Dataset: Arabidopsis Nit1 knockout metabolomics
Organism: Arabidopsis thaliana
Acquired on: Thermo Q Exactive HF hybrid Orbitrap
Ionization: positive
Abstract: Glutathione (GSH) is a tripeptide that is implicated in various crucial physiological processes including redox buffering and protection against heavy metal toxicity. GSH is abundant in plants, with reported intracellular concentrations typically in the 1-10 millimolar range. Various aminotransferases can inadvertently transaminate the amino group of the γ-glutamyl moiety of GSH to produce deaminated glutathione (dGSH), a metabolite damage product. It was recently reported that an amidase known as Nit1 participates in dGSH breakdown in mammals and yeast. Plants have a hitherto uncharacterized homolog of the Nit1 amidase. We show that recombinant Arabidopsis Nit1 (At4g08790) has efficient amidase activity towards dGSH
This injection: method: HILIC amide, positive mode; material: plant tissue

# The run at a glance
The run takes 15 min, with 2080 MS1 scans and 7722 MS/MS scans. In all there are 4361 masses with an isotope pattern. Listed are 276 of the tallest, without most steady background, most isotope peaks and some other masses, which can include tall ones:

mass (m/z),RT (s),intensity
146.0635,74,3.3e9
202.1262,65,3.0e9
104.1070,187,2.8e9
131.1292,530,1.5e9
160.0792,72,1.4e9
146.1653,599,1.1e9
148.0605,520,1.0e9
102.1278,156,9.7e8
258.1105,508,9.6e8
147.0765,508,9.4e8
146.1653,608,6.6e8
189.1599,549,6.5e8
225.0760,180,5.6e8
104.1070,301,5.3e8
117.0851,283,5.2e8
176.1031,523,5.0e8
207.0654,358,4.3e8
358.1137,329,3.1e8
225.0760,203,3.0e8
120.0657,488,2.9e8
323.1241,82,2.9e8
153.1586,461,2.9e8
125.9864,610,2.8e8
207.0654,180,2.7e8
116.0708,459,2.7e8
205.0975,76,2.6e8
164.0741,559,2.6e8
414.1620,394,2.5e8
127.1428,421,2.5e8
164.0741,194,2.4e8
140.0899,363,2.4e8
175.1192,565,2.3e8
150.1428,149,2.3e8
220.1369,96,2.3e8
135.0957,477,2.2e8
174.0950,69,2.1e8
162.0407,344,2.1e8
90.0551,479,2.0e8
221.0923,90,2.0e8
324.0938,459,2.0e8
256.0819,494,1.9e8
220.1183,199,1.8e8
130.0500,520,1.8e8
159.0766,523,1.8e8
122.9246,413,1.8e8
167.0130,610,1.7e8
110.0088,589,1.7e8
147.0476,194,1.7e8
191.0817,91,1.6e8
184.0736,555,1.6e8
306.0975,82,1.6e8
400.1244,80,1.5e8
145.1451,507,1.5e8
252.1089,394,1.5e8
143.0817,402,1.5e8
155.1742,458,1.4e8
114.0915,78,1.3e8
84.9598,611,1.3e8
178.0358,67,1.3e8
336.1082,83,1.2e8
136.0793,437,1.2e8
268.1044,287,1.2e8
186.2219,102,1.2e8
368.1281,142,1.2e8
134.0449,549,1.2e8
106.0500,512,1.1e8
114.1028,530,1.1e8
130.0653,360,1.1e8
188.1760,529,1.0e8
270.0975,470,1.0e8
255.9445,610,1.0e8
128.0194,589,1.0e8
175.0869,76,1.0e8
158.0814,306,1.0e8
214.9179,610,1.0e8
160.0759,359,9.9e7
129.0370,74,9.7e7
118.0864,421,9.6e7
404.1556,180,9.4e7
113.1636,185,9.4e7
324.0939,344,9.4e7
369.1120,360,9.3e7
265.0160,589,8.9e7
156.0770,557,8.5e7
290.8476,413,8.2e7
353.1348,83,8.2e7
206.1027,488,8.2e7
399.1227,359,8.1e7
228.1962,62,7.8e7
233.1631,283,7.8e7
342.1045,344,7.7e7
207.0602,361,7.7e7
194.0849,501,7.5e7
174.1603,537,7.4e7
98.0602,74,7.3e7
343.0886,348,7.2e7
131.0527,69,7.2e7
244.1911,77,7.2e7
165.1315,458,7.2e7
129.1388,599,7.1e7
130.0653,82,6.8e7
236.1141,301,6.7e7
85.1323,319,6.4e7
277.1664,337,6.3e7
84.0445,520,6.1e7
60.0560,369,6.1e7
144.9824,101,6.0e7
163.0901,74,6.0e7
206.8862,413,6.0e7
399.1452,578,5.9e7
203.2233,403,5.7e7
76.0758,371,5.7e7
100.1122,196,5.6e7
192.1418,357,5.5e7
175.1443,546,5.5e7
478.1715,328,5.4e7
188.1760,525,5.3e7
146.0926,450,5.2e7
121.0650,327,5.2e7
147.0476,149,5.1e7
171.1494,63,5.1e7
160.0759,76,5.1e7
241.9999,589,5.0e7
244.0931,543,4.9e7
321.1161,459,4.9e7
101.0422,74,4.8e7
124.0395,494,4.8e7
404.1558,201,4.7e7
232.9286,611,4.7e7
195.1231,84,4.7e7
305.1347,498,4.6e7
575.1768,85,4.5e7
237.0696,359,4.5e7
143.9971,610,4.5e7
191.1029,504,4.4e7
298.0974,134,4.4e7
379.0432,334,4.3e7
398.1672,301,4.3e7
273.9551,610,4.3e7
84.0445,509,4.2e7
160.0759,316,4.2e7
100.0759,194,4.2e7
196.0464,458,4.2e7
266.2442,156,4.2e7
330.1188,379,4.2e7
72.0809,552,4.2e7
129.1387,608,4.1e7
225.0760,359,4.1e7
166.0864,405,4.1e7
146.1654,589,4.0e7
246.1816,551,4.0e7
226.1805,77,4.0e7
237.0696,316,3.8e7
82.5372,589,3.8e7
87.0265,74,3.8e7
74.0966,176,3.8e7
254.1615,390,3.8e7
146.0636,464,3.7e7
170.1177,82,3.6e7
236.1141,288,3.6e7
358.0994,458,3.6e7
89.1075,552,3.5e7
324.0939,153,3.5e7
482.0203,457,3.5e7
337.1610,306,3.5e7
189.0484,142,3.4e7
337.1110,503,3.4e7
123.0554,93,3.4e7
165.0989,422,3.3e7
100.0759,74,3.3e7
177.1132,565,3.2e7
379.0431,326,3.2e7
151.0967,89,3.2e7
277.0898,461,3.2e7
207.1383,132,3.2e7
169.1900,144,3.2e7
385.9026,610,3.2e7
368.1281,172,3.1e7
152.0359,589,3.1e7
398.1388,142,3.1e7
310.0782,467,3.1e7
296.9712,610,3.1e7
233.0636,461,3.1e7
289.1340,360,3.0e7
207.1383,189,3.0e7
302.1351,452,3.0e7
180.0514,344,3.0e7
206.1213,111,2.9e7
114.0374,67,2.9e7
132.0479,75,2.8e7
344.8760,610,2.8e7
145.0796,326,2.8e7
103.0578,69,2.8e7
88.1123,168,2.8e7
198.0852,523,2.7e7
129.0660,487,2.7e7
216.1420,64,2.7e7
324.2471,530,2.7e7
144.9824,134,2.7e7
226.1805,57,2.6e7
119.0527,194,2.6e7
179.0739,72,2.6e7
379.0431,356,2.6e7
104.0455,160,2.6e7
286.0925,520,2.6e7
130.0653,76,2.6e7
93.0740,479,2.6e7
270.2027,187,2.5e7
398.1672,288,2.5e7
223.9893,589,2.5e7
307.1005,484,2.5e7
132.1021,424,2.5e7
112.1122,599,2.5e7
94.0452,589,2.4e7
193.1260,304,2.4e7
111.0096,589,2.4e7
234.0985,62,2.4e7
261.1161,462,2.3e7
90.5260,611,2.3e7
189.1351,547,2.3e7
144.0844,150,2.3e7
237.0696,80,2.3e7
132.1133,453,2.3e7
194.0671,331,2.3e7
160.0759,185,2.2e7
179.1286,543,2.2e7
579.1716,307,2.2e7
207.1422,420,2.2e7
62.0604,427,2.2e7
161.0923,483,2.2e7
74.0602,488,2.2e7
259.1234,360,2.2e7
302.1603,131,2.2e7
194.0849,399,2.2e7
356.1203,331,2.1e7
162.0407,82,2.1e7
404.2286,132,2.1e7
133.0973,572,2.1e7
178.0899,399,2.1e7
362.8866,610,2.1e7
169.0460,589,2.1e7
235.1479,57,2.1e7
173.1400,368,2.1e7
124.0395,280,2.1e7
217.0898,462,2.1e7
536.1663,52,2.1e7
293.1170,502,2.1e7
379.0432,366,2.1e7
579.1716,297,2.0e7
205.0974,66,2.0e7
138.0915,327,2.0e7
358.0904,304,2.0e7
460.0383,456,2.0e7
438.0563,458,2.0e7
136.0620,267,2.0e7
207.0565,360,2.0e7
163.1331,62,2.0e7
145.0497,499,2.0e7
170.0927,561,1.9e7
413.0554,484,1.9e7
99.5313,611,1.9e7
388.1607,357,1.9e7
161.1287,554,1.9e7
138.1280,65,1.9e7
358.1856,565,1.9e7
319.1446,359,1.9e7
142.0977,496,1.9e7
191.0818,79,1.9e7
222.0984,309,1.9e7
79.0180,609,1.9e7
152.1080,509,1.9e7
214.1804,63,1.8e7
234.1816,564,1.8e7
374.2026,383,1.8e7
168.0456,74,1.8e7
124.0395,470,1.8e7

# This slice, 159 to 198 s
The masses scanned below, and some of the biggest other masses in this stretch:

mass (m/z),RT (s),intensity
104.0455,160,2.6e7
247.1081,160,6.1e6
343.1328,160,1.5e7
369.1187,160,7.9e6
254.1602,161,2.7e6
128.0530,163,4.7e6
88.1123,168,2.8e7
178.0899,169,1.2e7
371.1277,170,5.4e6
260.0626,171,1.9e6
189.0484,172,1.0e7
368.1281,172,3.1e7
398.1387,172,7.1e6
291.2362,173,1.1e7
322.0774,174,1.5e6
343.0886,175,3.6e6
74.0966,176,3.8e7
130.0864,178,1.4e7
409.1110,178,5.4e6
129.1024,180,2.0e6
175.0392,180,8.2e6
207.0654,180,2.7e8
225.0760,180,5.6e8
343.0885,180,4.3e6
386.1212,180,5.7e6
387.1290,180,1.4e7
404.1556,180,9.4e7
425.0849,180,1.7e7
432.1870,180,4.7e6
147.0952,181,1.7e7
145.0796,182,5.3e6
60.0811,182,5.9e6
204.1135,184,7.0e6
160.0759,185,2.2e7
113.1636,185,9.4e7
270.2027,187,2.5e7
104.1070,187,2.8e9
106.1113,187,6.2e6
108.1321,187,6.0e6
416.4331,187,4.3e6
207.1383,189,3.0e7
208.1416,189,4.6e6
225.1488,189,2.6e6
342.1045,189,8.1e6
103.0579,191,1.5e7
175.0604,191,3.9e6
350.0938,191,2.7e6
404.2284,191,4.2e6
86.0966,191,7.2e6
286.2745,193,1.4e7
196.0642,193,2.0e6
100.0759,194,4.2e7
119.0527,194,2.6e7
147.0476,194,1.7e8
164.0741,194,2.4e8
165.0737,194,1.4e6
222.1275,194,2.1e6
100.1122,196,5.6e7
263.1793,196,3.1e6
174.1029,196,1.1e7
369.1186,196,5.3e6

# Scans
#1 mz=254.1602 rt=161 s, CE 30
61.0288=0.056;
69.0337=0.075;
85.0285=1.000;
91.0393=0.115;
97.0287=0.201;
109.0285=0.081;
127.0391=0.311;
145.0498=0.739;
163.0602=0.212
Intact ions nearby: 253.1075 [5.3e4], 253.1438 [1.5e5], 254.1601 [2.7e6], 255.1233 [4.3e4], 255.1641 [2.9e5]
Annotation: Likely formula C10H20O6 ([M+NH4]+, ion C10H24NO6+). Estimated probability 0.99.
Fragment ions:
m/z 61.0288 C2H5O2+
m/z 69.0337 C4H5O+
m/z 85.0285 C4H5O2+
m/z 91.0393 C3H7O3+
m/z 97.0287 C5H5O2+
m/z 109.0285 C6H5O2+
m/z 127.0391 C6H7O3+
Structure candidates for C10H20O6 [M+NH4]+, most likely first:
Butyl-a-glucopyranoside, CCCCOC1OC(CO)C(O)C(O)C1O 29%
2-butan-2-yloxy-6-(hydroxymethyl)oxane-3,4,5-triol, CCC(C)OC1OC(CO)C(O)C(O)C1O 9%
2-(hydroxymethyl)-6-(2-methylpropoxy)oxane-3,4,5-triol, CC(C)COC1OC(CO)C(O)C(O)C1O 7%
n-butyl-beta-d-fructopyranoside, CCCCOC1(CO)OCC(O)C(O)C1O 3%
something else 52%

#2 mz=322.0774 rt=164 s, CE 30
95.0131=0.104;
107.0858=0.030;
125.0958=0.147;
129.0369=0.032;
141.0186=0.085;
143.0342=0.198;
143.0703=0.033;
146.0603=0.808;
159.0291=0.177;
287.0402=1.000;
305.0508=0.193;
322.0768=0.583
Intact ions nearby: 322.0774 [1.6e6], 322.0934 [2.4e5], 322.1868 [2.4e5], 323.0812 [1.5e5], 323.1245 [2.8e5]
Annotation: The ion is C11H16NO10+. Estimated probability 0.90.
Fragment ions:
m/z 95.0131 C5H3O2+
m/z 125.0958 C8H13O+
m/z 141.0186 C6H5O4+
m/z 143.0342 C6H7O4+
m/z 159.0291 C6H7O5+
m/z 287.0402 C11H11O9+
m/z 305.0508 C11H13O10+
m/z 322.0768 C11H16NO10+ (precursor)

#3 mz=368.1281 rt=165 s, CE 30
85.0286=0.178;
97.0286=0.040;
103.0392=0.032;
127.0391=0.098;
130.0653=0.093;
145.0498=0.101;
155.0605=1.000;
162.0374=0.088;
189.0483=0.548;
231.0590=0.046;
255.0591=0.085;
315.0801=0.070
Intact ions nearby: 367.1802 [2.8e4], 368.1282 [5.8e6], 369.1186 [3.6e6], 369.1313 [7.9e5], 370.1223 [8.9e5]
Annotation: The ion is C16H22N3O5S+. Estimated probability 0.98.
Fragment ions:
m/z 85.0286 C4H5O2+
m/z 127.0391 C6H7O3+
m/z 130.0653 C9H8N+
m/z 145.0498 C6H9O4+
m/z 155.0605 C10H7N2+
m/z 162.0374 C9H8NS+
m/z 189.0483 C10H9N2S+
m/z 231.0590 C12H11N2OS+
m/z 255.0591 C14H11N2OS+
m/z 315.0801 C16H15N2O3S+

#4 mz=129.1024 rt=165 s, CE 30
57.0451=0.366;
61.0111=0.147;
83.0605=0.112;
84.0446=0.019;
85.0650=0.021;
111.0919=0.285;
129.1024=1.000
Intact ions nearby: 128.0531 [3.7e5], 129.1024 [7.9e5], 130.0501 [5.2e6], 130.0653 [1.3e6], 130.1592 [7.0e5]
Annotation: The ion is C6H13N2O+. Estimated probability 0.99.
Fragment ions:
m/z 57.0451 C2H5N2+
m/z 83.0605 C4H7N2+
m/z 84.0446 C4H6NO+
m/z 111.0919 C6H11N2+
m/z 129.1024 C6H13N2O+ (precursor)

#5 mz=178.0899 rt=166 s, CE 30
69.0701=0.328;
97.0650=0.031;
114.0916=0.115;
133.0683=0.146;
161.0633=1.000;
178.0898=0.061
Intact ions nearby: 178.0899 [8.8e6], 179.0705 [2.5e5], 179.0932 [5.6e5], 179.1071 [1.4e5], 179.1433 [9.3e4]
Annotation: Likely formula C7H15NO2S ([M+H]+, ion C7H16NO2S+). Estimated probability 0.76.
Fragment ions:
m/z 69.0701 C5H9+
m/z 114.0916 C6H12NO+
m/z 133.0683 C6H13OS+
m/z 161.0633 C7H13O2S+
m/z 178.0898 C7H16NO2S+ (precursor)

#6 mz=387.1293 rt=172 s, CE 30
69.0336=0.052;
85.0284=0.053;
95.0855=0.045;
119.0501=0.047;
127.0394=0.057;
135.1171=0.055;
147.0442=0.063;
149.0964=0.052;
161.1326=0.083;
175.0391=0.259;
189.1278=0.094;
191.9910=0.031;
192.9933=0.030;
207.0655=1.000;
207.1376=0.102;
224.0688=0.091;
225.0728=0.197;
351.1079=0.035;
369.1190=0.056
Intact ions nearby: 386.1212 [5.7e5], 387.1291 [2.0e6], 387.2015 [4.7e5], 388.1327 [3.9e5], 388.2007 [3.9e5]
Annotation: [M+H]+ of C17H22O10; a weak lead is Sinapoylhexoside, COc1cc(C=CC(=O)OC2OC(CO)C(O)C(O)C2O)cc(OC)c1O or something close to it. Estimated probability 0.67.
Fragment ions:
m/z 69.0336 C4H5O+
m/z 85.0284 C4H5O2+
m/z 95.0855 C7H11+
m/z 119.0501 C8H7O+
m/z 127.0394 C6H7O3+
m/z 135.1171 C10H15+
m/z 147.0442 C9H7O2+
m/z 149.0964 C10H13O+
m/z 161.1326 C12H17+
m/z 175.0391 C10H7O3+
m/z 189.1278 C13H17O+
m/z 207.0655 C11H11O4+
m/z 207.1376 C13H19O2+
m/z 369.1190 C17H21O9+
Structure candidates for C17H22O10 [M+H]+, most likely first:
Sinapoylhexoside, COc1cc(C=CC(=O)OC2OC(CO)C(O)C(O)C2O)cc(OC)c1O 25%
Sinapic acid O-glucoside, COc1cc(C=CC(=O)O)cc(OC)c1OC1OC(CO)C(O)C(O)C1O 5%
something else 70%

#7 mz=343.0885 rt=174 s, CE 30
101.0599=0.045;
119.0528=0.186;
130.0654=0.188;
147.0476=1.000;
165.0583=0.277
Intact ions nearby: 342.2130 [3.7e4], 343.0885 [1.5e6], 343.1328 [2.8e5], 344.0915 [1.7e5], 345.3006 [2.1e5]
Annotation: By mass alone: 130.0654 C9H8N+. Commonly read as 130.0654 (indole methylene), though other structures fit. Tentative formulas, best first: C15H20ClN2O3S+, score 0.13.

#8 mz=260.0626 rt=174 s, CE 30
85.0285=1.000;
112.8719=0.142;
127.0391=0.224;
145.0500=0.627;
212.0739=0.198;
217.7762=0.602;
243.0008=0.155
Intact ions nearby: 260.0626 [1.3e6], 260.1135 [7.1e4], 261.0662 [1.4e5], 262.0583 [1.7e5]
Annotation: By mass alone: 127.0391 C6H7O3+, 85.0285 C4H5O2+.

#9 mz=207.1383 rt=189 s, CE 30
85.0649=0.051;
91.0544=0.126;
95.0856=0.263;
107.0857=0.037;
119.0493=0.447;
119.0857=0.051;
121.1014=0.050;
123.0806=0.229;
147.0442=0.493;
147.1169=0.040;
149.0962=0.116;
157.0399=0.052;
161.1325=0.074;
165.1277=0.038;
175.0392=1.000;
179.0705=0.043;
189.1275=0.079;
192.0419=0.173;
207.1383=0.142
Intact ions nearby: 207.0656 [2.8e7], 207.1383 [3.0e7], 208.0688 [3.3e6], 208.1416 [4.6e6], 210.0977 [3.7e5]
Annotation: The ion is C13H19O2+. May be an in-source fragment.

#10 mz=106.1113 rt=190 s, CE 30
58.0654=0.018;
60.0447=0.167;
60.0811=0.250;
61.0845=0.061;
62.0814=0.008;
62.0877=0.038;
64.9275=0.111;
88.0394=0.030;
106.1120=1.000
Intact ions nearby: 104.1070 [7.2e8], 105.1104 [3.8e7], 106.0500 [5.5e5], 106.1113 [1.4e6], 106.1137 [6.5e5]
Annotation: By mass alone: 60.0811 C3H10N+.

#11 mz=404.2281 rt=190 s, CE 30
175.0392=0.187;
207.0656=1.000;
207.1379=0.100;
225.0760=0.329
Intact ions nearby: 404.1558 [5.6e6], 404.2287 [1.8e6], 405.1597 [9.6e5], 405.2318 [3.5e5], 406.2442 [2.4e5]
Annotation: Likely formula C19H30O8 ([M+NH4]+, ion C19H34NO8+). Estimated probability 0.88. The spectrum may be mixed.
Fragment ions:
m/z 175.0392 C10H7O3+
m/z 207.0656 C11H11O4+
m/z 207.1379 C13H19O2+

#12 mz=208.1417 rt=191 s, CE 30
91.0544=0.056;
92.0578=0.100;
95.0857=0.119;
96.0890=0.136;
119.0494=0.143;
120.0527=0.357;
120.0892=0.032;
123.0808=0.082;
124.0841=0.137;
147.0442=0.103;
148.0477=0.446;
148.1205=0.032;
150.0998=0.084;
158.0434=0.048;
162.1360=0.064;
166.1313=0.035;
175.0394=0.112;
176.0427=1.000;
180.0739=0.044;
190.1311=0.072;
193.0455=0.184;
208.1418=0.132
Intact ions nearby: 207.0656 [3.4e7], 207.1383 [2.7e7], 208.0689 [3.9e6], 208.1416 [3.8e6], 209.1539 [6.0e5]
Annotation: The ion is C13H19O2+. The selected precursor is its M+1 isotope peak. The spectrum may be mixed.

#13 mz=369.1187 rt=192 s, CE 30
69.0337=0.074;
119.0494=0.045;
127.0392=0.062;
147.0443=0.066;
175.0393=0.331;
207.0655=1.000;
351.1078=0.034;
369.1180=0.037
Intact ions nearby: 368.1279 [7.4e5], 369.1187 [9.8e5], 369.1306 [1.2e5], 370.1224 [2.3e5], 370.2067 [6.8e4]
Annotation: [M+H-H2O]+ of C17H22O10; a weak lead is Sinapoylhexoside, COc1cc(C=CC(=O)OC2OC(CO)C(O)C(O)C2O)cc(OC)c1O or something close to it. Estimated probability 0.65. Class: Cinnamic acids and derivatives.
Fragment ions:
m/z 69.0337 C4H5O+
m/z 119.0494 C8H7O+
m/z 127.0392 C6H7O3+
m/z 147.0443 C9H7O2+
m/z 175.0393 C10H7O3+
m/z 207.0655 C11H11O4+
m/z 369.1180 C17H21O9+ (precursor)
Structure candidates for C17H22O10 [M+H-H2O]+, most likely first:
Sinapoylhexoside, COc1cc(C=CC(=O)OC2OC(CO)C(O)C(O)C2O)cc(OC)c1O 28%
COc1cc(C=CC(=O)OC(C=O)C(O)C(O)C(O)CO)cc(OC)c1O 7%
COc1cc(C=CC(=O)OC2C(O)OC(CO)C(O)C2O)cc(OC)c1O (in silico) 3%
something else 62%

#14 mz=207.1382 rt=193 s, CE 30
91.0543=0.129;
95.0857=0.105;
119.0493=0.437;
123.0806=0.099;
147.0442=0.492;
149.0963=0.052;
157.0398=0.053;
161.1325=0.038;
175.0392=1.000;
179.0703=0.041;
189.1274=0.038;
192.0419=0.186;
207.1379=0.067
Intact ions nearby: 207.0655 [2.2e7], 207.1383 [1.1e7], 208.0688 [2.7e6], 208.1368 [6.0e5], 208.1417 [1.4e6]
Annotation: The ion is C13H19O2+. May be an in-source fragment. Much of the strong signal is not assigned to this ion. The spectrum may be mixed.

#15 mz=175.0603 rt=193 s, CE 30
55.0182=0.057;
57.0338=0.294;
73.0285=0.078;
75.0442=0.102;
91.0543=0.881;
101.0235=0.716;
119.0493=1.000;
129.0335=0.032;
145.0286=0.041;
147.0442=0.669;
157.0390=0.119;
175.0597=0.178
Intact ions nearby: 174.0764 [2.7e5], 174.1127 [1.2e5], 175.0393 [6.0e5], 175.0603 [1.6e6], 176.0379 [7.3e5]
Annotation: The ion is C7H11O5+.

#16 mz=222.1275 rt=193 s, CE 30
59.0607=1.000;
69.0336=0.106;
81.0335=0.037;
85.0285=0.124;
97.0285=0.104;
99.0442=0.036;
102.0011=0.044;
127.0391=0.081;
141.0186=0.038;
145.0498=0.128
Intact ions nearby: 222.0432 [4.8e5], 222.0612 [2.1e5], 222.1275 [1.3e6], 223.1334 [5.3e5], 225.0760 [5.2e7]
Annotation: By mass alone: 59.0607 C2H7N2+.

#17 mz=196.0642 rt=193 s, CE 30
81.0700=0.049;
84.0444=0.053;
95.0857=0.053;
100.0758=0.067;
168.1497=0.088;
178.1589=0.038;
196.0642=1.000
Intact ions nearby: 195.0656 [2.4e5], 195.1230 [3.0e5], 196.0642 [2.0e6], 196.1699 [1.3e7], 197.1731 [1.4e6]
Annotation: Tentative composition C6H14NO4S+. A better scan would help confirm this. The spectrum may be mixed.

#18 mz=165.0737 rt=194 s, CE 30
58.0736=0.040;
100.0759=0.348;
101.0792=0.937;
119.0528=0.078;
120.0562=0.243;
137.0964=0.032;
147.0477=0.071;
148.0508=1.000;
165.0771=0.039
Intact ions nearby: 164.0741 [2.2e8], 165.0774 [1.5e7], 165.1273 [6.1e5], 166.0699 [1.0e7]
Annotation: By mass alone: 100.0759 C5H10NO+. The spectrum may be mixed.

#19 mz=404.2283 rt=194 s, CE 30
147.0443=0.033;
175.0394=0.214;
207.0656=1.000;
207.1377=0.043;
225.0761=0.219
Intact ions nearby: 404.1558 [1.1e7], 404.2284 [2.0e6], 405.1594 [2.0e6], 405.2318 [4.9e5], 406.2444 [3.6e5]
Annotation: Likely formula C19H30O8 ([M+NH4]+, ion C19H34NO8+). A better scan would help confirm this. Estimated probability 0.87. The spectrum may be mixed.
Fragment ions:
m/z 175.0394 C10H7O3+
m/z 207.0656 C11H11O4+
m/z 207.1377 C13H19O2+

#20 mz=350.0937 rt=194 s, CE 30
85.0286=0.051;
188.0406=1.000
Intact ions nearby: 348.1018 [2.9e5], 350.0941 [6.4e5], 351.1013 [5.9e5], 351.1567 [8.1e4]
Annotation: Neutral losses: C6H10O5 to 188.0406. By mass alone: 85.0286 C4H5O2+.

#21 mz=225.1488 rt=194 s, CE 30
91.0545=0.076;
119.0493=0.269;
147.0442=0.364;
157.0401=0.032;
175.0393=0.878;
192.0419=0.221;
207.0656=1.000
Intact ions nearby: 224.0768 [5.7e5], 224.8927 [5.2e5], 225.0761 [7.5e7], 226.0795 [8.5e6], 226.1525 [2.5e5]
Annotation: The ion is C13H21O3+. A better scan would help confirm this. Much of the strong signal is not assigned to this ion. The spectrum may be mixed.

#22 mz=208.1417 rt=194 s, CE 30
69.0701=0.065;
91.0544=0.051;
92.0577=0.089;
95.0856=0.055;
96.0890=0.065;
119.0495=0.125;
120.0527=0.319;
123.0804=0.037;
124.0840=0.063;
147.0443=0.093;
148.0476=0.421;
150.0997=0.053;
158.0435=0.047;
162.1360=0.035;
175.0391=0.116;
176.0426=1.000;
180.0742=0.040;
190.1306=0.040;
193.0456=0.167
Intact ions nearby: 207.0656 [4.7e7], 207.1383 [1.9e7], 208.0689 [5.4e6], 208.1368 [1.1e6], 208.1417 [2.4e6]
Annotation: The ion is C13H19O2+. The selected precursor is its M+1 isotope peak. The spectrum may be mixed.

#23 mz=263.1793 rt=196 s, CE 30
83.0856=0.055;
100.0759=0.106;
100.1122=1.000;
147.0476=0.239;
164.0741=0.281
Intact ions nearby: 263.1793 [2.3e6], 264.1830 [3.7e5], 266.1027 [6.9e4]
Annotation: Tentative formulas, best first: C12H27N2O2S+, score 0.86. If right, neutral C12H26N2O2S, [M+H]+. If C12H27N2O2S+: fragment formulas: 164.0741 C6H14NO2S+, 147.0476 C6H11O2S+, 100.1122 C6H14N+, 100.0759 C5H10NO+, 83.0856 C6H11+.

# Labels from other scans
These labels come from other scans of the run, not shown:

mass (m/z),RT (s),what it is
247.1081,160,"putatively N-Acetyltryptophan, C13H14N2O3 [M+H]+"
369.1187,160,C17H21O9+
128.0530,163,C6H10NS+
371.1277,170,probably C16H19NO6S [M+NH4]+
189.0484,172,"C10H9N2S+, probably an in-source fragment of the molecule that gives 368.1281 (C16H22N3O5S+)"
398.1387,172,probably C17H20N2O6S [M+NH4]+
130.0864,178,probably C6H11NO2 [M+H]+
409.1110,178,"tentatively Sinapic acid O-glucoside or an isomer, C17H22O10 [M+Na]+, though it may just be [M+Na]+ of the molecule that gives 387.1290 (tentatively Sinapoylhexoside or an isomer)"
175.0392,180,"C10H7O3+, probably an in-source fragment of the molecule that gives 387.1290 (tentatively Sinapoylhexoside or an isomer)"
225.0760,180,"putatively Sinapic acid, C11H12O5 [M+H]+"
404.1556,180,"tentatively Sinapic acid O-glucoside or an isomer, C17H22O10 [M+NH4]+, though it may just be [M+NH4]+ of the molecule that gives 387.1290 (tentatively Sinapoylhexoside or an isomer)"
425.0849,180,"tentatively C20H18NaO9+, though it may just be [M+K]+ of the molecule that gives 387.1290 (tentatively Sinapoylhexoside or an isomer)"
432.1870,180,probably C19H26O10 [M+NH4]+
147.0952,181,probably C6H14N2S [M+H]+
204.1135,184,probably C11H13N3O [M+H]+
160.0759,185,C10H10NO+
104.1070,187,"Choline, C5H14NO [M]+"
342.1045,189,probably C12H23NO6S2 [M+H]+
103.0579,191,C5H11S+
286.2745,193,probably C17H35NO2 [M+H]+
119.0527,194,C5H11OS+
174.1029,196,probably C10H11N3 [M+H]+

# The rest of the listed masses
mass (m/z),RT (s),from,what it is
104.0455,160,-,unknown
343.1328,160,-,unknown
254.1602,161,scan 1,probably C10H20O6 [M+NH4]+
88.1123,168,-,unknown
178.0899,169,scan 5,probably C7H15NO2S [M+H]+
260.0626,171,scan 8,unknown
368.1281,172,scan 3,C16H22N3O5S+
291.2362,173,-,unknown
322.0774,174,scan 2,C11H16NO10+
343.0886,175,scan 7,unknown
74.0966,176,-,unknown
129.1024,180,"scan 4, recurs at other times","C6H13N2O+ (perhaps background, or a peak's tail)"
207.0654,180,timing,probably [M+H-H2O]+ of the molecule that gives 225.0760 (putatively Sinapic acid)
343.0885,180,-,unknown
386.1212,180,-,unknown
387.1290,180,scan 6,"tentatively Sinapoylhexoside or an isomer, C17H22O10 [M+H]+"
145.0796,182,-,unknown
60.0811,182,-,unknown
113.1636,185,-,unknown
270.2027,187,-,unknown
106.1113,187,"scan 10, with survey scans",probably an isotope peak of 104.1070
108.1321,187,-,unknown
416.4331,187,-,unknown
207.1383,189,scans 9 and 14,probably C13H19O2+
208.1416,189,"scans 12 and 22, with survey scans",probably an isotope peak of 207.1383
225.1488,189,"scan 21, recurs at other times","probably C13H21O3+ (the spectrum may be mixed) (perhaps background, or a peak's tail)"
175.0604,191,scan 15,probably C7H11O5+
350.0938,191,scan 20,unknown
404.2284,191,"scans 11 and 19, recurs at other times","probably C19H30O8 [M+NH4]+ (the spectrum may be mixed) (perhaps background, or a peak's tail)"
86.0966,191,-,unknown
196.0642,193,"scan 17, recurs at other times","tentatively C6H14NO4S+ (the spectrum may be mixed) (perhaps background, or a peak's tail)"
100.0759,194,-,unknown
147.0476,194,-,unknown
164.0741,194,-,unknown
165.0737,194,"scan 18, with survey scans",probably an isotope peak of 164.0741
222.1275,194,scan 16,unknown
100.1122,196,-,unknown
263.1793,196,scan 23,unknown
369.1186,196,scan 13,"tentatively Sinapoylhexoside or an isomer, C17H22O10 [M+H-H2O]+"

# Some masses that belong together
- At 180 s, 2 masses probably come from one molecule, putatively Sinapic acid (C11H12O5): 225.0760 [M+H]+ and 207.0654 [M+H-H2O]+.
- At 180 s, 2 masses probably come from one molecule, tentatively Sinapoylhexoside or an isomer (C17H22O10): 387.1290 [M+H]+ and 175.0392 fragment.